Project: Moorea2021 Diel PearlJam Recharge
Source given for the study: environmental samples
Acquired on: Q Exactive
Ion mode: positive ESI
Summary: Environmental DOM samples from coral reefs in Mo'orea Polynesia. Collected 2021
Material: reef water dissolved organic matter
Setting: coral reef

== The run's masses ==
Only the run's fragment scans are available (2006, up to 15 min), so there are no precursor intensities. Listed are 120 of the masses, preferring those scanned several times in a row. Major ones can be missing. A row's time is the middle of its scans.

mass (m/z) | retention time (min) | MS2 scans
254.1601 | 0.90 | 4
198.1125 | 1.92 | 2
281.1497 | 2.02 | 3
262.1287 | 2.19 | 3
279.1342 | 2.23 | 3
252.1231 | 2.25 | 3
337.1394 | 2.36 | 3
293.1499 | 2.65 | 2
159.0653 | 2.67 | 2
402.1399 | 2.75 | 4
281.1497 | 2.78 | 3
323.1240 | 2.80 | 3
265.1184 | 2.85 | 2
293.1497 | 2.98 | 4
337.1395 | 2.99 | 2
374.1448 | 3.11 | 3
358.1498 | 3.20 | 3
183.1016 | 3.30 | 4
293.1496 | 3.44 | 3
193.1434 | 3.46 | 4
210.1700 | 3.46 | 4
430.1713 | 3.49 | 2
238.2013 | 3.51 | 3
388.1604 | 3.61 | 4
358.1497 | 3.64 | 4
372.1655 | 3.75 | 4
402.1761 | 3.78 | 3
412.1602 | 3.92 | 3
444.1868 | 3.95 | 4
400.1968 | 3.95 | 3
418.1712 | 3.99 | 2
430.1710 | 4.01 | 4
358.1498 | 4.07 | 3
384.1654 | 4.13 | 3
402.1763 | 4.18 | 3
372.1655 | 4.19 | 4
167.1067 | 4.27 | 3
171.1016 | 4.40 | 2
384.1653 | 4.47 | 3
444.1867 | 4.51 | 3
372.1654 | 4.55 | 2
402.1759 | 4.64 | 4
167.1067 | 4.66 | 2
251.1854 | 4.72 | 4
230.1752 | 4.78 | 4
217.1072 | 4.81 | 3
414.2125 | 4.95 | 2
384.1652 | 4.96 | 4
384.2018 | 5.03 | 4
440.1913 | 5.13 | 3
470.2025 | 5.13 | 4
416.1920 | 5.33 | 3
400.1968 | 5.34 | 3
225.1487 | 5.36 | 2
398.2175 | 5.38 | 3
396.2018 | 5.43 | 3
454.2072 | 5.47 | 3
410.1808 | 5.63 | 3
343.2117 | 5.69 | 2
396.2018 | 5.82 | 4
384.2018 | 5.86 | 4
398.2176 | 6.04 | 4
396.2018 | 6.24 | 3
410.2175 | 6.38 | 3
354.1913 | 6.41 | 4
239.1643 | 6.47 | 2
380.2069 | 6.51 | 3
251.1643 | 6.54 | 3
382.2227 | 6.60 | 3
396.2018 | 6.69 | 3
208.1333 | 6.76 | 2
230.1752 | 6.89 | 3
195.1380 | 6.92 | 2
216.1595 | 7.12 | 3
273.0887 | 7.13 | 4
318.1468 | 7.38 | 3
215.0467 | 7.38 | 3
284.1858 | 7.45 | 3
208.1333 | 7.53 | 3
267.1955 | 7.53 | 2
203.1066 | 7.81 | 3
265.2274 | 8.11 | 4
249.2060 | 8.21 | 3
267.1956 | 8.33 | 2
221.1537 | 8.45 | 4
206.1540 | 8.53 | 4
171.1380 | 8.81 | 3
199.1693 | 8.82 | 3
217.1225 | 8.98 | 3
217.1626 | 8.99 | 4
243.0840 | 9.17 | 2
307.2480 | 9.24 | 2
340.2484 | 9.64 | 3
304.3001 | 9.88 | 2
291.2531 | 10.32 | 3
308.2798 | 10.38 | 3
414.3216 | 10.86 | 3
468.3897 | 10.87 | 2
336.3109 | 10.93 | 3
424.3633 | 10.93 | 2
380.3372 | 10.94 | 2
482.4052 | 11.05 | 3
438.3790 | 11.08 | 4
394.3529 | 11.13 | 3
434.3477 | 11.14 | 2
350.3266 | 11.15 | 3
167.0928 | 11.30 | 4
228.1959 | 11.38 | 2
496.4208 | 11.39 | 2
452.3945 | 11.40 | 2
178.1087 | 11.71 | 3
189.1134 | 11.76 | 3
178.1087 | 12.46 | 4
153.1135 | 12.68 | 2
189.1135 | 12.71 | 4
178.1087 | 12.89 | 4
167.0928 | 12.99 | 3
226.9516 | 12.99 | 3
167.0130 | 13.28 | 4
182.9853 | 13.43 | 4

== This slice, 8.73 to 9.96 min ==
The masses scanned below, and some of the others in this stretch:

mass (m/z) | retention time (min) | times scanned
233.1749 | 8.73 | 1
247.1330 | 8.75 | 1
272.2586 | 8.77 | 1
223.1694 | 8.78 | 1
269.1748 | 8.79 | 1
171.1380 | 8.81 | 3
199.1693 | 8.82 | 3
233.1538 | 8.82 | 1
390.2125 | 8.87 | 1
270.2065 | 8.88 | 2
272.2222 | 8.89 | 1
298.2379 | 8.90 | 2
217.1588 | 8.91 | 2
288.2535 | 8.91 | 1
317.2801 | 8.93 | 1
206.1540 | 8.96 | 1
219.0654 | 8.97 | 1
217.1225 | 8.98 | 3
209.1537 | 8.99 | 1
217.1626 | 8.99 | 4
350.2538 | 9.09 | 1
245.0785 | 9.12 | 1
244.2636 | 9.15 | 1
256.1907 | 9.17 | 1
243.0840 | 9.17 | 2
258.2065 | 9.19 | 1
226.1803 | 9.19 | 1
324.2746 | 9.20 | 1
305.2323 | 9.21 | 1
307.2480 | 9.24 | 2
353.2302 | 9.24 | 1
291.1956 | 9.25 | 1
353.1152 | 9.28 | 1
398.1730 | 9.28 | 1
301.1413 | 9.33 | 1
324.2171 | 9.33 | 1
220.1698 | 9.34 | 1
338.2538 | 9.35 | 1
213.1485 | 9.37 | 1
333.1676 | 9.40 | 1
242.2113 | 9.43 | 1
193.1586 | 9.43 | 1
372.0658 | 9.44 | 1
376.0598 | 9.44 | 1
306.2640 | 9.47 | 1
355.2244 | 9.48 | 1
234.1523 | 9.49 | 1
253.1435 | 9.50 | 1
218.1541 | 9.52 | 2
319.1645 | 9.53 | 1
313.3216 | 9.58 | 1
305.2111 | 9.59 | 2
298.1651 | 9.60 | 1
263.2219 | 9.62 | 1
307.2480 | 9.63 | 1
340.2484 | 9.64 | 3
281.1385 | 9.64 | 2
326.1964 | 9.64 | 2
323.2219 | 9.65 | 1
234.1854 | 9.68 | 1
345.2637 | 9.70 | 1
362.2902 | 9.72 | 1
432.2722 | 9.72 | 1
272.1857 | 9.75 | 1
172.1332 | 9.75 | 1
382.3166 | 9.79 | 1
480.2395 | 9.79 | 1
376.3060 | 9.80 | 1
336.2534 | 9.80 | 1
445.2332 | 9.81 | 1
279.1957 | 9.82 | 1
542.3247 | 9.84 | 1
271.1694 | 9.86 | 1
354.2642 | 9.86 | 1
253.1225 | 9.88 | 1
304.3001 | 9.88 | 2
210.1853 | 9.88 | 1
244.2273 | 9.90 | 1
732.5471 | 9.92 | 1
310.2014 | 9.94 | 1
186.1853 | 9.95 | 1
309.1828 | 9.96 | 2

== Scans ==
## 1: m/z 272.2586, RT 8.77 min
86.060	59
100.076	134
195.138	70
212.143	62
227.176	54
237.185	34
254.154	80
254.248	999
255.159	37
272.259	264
Ion C16H34NO2+, likely [M+H]+ of C16H33NO2; structure open. Estimated probability 0.89.
Peaks: 86.060 C4H8NO+ (C12H26O lost); 100.076 C5H10NO+ (C11H24O lost); 254.248 C16H32NO+ (H2O lost); 272.259 precursor

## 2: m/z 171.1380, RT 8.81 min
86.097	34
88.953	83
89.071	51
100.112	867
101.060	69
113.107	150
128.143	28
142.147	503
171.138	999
Ion C10H19O2+, likely [M+H]+ of C10H18O2; structure open. Much of the strong signal is not assigned to this ion.

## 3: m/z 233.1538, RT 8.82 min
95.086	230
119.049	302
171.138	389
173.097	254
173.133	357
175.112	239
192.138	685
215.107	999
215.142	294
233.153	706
Composition C15H21O2+; not identified further. Estimated probability 1.00.
Peaks: 95.086 C7H11+ (C8H10O2 lost); 119.049 C8H7O+ (C7H14O lost); 173.097 C12H13O+ (C3H8O lost); 173.133 C13H17+ (C2H4O2 lost); 175.112 C12H15O+ (C3H6O lost); 233.153 precursor

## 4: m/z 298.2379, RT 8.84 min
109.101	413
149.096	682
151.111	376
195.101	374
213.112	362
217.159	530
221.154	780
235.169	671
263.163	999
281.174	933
Best ion formula, uncertain: C17H32NO3+. Estimated probability 0.65.
Peaks: 109.101 C8H13+ (C9H19NO3 lost); 149.096 C10H13O+; 151.111 C10H15O+ (C7H17NO2 lost); 217.159 C15H21O+; 221.154 C14H21O2+; 235.169 C15H23O2+

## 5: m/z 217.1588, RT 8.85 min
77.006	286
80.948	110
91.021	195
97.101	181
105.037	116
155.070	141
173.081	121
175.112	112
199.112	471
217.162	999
Neutral losses: C3H6 to 175.112. By mass alone: 97.101 C7H13+. No formula scored well. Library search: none.

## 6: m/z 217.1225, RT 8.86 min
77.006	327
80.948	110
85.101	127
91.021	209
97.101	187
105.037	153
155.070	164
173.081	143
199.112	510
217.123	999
Composition C14H17O2+; not identified further.

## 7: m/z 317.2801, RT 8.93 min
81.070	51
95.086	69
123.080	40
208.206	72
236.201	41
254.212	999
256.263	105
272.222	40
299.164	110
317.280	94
Ranked ion formulas (unconfirmed): C17H37N2O3+, score 0.55. If right, neutral C17H36N2O3, [M+H]+. Assuming C17H37N2O3+: assigned ions: 272.222 C15H30NO3+, 256.263 C16H34NO+, 254.212 C15H28NO2+, 236.201 C15H26NO+, 208.206 C14H26N+, 123.080 C8H11O+, 95.086 C7H11+, 81.070 C6H9+. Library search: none.

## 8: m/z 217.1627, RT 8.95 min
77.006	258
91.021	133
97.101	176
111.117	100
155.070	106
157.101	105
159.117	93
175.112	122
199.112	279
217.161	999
Best ion formula, uncertain: C12H25OS+. The call may need more than this one scan.

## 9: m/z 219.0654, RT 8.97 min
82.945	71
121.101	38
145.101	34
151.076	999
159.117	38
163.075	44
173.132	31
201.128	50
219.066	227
Best ion formula, uncertain: C12H11O4+. Estimated probability 0.77.
Peaks: 163.075 C10H11O2+ (C2O2 lost); 219.066 precursor

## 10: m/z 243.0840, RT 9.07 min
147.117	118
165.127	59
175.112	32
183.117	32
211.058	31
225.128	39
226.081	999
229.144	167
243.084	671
Composition C15H15OS+; not identified further. A better scan would help confirm this. Estimated probability 0.90.
Peaks: 226.081 C15H14S+•; 243.084 precursor

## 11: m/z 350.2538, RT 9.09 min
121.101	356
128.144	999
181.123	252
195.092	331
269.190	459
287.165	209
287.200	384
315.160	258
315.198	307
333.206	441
Best ion formula, uncertain: C17H36NO6+. A better scan would help confirm this.

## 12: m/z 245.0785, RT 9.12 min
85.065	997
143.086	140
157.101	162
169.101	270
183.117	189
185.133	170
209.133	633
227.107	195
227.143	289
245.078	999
Best ion formula, uncertain: C12H14NaO4+. A better scan would help confirm this.

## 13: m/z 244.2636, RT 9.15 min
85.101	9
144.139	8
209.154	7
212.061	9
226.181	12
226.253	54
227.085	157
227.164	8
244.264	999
Neutral losses: H2O to 226.253. By mass alone: 144.139 C8H18NO+, 85.101 C6H13+. No formula scored well. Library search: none.

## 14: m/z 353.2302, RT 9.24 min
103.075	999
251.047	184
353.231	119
Ion C18H34NaO5+, likely [M+Na]+ of C18H34O5; structure open. This ion alone may not settle the call. Estimated probability 0.87.
Peaks: 103.075 C5H11O2+; 353.231 precursor

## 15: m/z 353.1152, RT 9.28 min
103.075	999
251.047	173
Ion C17H22O6P+, likely [M+H]+ of C17H21O6P; structure open. Estimated probability 0.74. Class: Organic phosphoric acids and derivatives.
Structure candidates for C17H21O6P [M+H]+, most likely first: 0.18 COCCOCCOP(=O)(Oc1ccccc1)Oc1ccccc1 (in silico); 0.82 other
Peaks: 103.075 C5H11O2+; 251.047 C12H12O4P+ (C5H10O2 lost)

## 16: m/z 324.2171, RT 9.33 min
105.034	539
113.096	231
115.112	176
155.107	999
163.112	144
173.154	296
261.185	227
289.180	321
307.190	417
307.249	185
Composition C18H30NO4+; not identified further. Estimated probability 0.98.
Peaks: 105.034 C7H5O+; 113.096 C7H13O+; 115.112 C7H15O+; 155.107 C9H15O2+ (C9H15NO2 lost); 163.112 C11H15O+ (C7H15NO3 lost); 173.154 C10H21O2+ (C8H9NO2 lost); 261.185 C17H25O2+ (CH5NO2 lost); 289.180 C18H25O3+ (H2O + NH3 lost); 307.190 C18H27O4+ (NH3 lost)

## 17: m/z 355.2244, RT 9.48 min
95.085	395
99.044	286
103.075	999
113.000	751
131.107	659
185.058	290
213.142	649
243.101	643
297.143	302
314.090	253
Best ion formula, uncertain: C16H36O6P+. The call may need more than this one scan. Estimated probability 0.69.
Structure candidates for C16H35O6P [M+H]+, most likely first: 0.10 CCCCOCCOP(=O)(OCCCC)OCCOCCCC (in silico); 0.90 other
Peaks: 95.085 C7H11+; 99.044 C5H7O2+; 103.075 C5H11O2+; 113.000 CH6O4P+; 131.107 C7H15O2+; 185.058 C5H14O5P+ (C11H22O lost)

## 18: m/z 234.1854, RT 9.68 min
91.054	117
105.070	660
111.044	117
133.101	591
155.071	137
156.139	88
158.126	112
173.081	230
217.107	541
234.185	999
Ion C15H24NO+, likely [M+H]+ of C15H23NO; structure open. Estimated probability 0.75.
Peaks: 91.054 C7H7+ (C8H17NO lost); 105.070 C8H9+ (C7H15NO lost); 133.101 C10H13+ (C5H11NO lost); 156.139 C9H18NO+ (C6H6 lost); 234.185 precursor

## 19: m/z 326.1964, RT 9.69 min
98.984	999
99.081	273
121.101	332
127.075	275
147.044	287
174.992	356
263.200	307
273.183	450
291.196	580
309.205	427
Best ion formula, uncertain: C17H28NO5+. This ion alone may not settle the call. Estimated probability 0.64.
Peaks: 99.081 C6H11O+; 121.101 C9H13+; 127.075 C7H11O2+ (C10H17NO3 lost); 147.044 C9H7O2+

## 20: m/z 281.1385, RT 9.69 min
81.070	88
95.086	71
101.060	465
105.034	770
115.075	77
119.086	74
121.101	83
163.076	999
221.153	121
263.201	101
Ion C15H21O5+, likely [M+H]+ of C15H20O5; structure open. Estimated probability 0.90. Class: Benzene and substituted derivatives.
Peaks: 81.070 C6H9+; 95.086 C7H11+ (C8H10O5 lost); 101.060 C5H9O2+ (C10H12O3 lost); 105.034 C7H5O+ (C8H16O4 lost); 115.075 C6H11O2+ (C9H10O3 lost); 119.086 C9H11+ (C6H10O5 lost); 121.101 C9H13+ (C6H8O5 lost); 163.076 C10H11O2+ (C5H10O3 lost)

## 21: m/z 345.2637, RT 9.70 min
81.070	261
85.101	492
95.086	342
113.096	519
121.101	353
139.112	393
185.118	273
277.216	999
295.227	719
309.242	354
Tentatively the lipid FA 18:1;O3 methyl ester (C19H36O5, [M+H]+). Estimated probability 0.54.
Peaks: 81.070 C6H9+; 85.101 C6H13+; 95.086 C7H11+; 113.096 C7H13O+; 121.101 C9H13+; 139.112 C9H15O+; 185.118 C10H17O3+ (C9H20O2 lost); 277.216 C18H29O2+; 295.227 C18H31O3+; 309.242 C19H33O3+ (2 H2O lost)

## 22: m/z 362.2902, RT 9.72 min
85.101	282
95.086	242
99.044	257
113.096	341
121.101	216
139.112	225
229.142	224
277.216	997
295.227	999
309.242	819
Comes out with scan 21, and together they fit one molecule, C19H36O5, as [M+H]+ there and [M+NH4]+ here. Tentatively the lipid FA 18:1;O3 methyl ester (C19H36O5, [M+NH4]+). Estimated probability 0.55.
Peaks: 85.101 C6H13+; 95.086 C7H11+; 99.044 C5H7O2+; 113.096 C7H13O+; 121.101 C9H13+; 139.112 C9H15O+; 277.216 C18H29O2+; 295.227 C18H31O3+; 309.242 C19H33O3+ (2 H2O + NH3 lost)

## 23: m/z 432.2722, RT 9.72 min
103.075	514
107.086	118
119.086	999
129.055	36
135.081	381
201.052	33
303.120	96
Composition C23H39NNaO5+; not identified further. This ion alone may not settle the call. Estimated probability 0.92.
Peaks: 103.075 C5H11O2+; 107.086 C8H11+; 119.086 C9H11+; 135.081 C9H11O+; 303.120 C15H20NaO5+ (C8H19N lost)

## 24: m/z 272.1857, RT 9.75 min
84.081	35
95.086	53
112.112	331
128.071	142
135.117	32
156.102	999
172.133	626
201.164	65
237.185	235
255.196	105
Ion C14H26NO4+, likely [M+H]+ of C14H25NO4; structure open. Estimated probability 0.87.
Peaks: 95.086 C7H11+ (C7H15NO4 lost); 112.112 C7H14N+ (C7H12O4 lost); 128.071 C6H10NO2+ (C8H16O2 lost); 156.102 C8H14NO2+ (C6H12O2 lost); 172.133 C9H18NO2+ (C5H8O2 lost)

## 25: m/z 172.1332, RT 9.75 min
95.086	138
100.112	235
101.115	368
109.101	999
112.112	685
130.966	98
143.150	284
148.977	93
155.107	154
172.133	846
Ion C9H18NO2+, likely [M+H]+ of C9H17NO2; structure open. Estimated probability 0.77.
Peaks: 95.086 C7H11+ (C2H7NO2 lost); 100.112 C6H14N+ (C3H4O2 lost); 109.101 C8H13+ (CH5NO2 lost); 112.112 C7H14N+ (C2H4O2 lost); 155.107 C9H15O2+ (NH3 lost); 172.133 precursor

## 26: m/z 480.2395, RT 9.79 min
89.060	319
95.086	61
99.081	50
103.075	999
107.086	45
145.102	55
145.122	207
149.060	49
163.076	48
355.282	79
By mass alone: 145.122 C8H17O2+, 103.075 C5H11O2+, 99.081 C6H11O+, 95.086 C7H11+, 89.060 C4H9O2+. Often a marker: 89.060 (polyethylene glycol unit); isomers are possible. Ranked ion formulas (unconfirmed): C28H34NO6+, score 0.09. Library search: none.

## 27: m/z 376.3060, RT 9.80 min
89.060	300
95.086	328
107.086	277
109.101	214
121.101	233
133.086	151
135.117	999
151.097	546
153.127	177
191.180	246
Ion C20H42NO5+, likely [M+NH4]+ of C20H38O5; structure open. Estimated probability 0.89.
Peaks: 95.086 C7H11+; 107.086 C8H11+; 109.101 C8H13+; 121.101 C9H13+; 135.117 C10H15+; 151.097 C6H15O4+; 153.127 C10H17O+; 191.180 C14H23+

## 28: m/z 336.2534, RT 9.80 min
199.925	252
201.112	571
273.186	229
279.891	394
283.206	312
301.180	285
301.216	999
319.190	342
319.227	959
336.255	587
Ion C20H34NO3+, likely [M+NH4]+ of C20H30O3; structure open. Estimated probability 0.97.
Peaks: 273.186 C18H25O2+; 283.206 C20H27O+ (2 H2O + NH3 lost); 301.216 C20H29O2+ (H2O + NH3 lost); 319.227 C20H31O3+ (NH3 lost); 336.255 precursor

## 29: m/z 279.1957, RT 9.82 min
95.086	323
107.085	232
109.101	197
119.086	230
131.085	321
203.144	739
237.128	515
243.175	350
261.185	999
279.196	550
Composition C17H27O3+; not identified further. Estimated probability 1.00.
Peaks: 95.086 C7H11+ (C10H16O3 lost); 107.085 C8H11+ (C9H16O3 lost); 109.101 C8H13+ (C9H14O3 lost); 119.086 C9H11+ (C8H16O3 lost); 131.085 C10H11+ (C7H16O3 lost); 203.144 C14H19O+ (C3H8O2 lost); 243.175 C17H23O+ (2 H2O lost); 261.185 C17H25O2+ (H2O lost); 279.196 precursor

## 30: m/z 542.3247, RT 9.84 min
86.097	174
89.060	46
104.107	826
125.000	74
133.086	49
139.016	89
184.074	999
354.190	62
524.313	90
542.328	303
[M+H]+ of LPC 20:5, C28H48NO7P (rule-based lipid annotation). Double-bond position and branching are not determined.
Peaks: 86.097 C5H12N+; 104.107 C5H14NO+; 125.000 C2H6O4P+; 139.016 C3H8O4P+; 184.074 C5H15NO4P+; 524.313 C28H47NO6P+ (H2O lost); 542.328 precursor

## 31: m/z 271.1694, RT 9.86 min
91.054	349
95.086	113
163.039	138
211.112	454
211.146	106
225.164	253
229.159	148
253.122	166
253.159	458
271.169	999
Composition C18H23O2+; not identified further. Estimated probability 1.00.
Peaks: 91.054 C7H7+ (C11H16O2 lost); 95.086 C7H11+ (C11H12O2 lost); 211.112 C15H15O+ (C3H8O lost); 225.164 C17H21+ (CH2O2 lost); 229.159 C16H21O+ (C2H2O lost); 253.159 C18H21O+ (H2O lost); 271.169 precursor

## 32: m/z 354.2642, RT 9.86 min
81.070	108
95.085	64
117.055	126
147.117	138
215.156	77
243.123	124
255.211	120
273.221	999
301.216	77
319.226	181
Ion C20H36NO4+, likely [M+NH4]+ of C20H32O4; structure open. Estimated probability 0.93. Class: Prenol lipids.
Peaks: 81.070 C6H9+; 95.085 C7H11+; 117.055 C5H9O3+; 147.117 C11H15+; 255.211 C19H27+; 273.221 C19H29O+; 301.216 C20H29O2+ (2 H2O + NH3 lost); 319.226 C20H31O3+ (H2O + NH3 lost)

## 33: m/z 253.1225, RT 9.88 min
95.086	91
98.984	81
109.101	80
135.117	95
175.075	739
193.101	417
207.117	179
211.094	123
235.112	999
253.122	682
Composition C17H17O2+; not identified further. Estimated probability 1.00.
Peaks: 95.086 C7H11+ (C10H6O2 lost); 175.075 C11H11O2+ (C6H6 lost); 193.101 C15H13+ (C2H4O2 lost); 207.117 C16H15+ (CH2O2 lost); 235.112 C17H15O+ (H2O lost); 253.122 precursor

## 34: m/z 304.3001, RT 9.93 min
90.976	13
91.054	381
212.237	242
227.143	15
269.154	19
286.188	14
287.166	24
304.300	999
Benzododecinium, CCCCCCCCCCCC[N+](C)(C)Cc1ccccc1 or a close isomer (C21H38N, [M]+). Estimated probability 0.96. Class: Benzene and substituted derivatives.
Peaks: 91.054 C7H7+; 212.237 C14H30N+ (C7H8 lost); 304.300 precursor

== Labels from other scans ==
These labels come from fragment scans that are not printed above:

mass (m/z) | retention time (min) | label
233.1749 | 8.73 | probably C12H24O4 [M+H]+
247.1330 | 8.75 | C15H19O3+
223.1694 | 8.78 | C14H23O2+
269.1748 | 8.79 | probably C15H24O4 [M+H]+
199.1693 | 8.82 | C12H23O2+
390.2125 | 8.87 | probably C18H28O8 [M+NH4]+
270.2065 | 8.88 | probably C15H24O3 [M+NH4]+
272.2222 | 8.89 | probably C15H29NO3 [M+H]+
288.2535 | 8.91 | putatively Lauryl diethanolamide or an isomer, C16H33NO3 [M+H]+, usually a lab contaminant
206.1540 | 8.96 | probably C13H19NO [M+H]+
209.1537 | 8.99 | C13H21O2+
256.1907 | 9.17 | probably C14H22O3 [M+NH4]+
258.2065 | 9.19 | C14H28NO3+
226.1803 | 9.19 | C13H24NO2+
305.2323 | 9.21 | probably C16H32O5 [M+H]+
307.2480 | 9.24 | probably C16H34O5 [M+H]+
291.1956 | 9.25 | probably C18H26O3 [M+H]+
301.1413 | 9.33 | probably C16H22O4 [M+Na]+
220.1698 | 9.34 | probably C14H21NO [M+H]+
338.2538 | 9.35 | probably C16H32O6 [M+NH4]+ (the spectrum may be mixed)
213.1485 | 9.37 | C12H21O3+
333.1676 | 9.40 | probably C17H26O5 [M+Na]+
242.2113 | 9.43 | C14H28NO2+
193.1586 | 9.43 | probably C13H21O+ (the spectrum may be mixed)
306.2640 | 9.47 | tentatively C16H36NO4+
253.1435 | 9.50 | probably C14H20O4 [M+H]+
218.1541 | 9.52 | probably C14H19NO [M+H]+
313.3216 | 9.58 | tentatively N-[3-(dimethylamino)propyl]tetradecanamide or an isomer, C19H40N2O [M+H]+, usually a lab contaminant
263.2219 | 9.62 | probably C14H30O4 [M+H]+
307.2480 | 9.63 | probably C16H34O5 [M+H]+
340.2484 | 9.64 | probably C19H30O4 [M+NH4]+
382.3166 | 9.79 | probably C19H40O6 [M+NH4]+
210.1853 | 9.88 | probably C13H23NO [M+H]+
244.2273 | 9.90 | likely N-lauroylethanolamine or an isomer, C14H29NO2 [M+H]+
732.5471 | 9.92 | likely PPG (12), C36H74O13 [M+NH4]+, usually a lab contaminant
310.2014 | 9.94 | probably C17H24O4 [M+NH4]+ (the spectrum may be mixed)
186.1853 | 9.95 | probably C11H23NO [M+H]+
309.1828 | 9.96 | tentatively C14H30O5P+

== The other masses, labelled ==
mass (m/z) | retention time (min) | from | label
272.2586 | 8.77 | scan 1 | probably C16H33NO2 [M+H]+
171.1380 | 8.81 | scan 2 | probably C10H18O2 [M+H]+ (the spectrum may be mixed)
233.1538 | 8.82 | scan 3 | C15H21O2+
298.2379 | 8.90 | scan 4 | tentatively C17H32NO3+
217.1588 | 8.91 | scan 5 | unknown
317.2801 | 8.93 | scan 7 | unknown
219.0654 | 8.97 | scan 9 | tentatively C12H11O4+
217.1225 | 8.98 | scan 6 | probably C14H17O2+
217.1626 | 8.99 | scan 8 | tentatively C12H25OS+
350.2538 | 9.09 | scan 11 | tentatively C17H36NO6+
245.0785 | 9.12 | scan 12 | tentatively C12H14NaO4+
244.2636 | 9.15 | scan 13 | unknown
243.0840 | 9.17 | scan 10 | probably C15H15OS+
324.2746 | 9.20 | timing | probably [M+NH4]+ of the molecule that gives 307.2480 (C16H34O5)
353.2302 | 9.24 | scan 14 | probably C18H34O5 [M+Na]+
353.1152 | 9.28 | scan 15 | probably C17H21O6P [M+H]+
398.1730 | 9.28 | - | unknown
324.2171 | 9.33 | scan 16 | C18H30NO4+
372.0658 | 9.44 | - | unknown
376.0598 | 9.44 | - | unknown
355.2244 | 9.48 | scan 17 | tentatively C16H36O6P+
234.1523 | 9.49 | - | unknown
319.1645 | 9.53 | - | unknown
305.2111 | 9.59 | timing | probably [M+H-H2O]+ of the molecule that gives 340.2484 (C19H30O4)
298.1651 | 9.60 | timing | probably [M+NH4]+ of the molecule that gives 281.1385 (C15H20O5)
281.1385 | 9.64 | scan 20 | probably C15H20O5 [M+H]+
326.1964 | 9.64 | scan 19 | tentatively C17H28NO5+
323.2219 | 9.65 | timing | probably [M+H]+ of the molecule that gives 340.2484 (C19H30O4)
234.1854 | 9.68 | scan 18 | probably C15H23NO [M+H]+
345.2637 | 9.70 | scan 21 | tentatively FA 18:1;O3 methyl ester, C19H36O5 [M+H]+
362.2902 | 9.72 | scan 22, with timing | probably [M+NH4]+ of the molecule that gives 345.2637 (tentatively FA 18:1;O3 methyl ester)
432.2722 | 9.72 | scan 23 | probably C23H39NNaO5+
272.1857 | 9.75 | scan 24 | probably C14H25NO4 [M+H]+
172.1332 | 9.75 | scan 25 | probably C9H17NO2 [M+H]+
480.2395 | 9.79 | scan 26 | unknown
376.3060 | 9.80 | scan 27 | probably C20H38O5 [M+NH4]+
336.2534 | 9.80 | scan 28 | probably C20H30O3 [M+NH4]+
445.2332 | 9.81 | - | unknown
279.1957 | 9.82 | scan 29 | C17H27O3+
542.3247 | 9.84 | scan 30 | LPC 20:5, C28H48NO7P [M+H]+
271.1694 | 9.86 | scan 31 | C18H23O2+
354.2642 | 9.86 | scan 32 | probably C20H32O4 [M+NH4]+
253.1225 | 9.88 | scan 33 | C17H17O2+
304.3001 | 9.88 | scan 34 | Benzododecinium or an isomer, C21H38N [M]+, usually a lab contaminant

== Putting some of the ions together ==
- At 9.24 min, 2 masses probably come from one molecule, C16H34O5: 307.2480 [M+H]+ and 324.2746 [M+NH4]+.
- At 9.64 min, 3 masses probably come from one molecule, C19H30O4: 340.2484 [M+NH4]+, 323.2219 [M+H]+ and 305.2111 [M+H-H2O]+.
- At 9.64 min, 2 masses probably come from one molecule, C15H20O5: 281.1385 [M+H]+ and 298.1651 [M+NH4]+.
- At 9.70 min, 2 masses probably come from one molecule, tentatively FA 18:1;O3 methyl ester (C19H36O5): 345.2637 [M+H]+ and 362.2902 [M+NH4]+.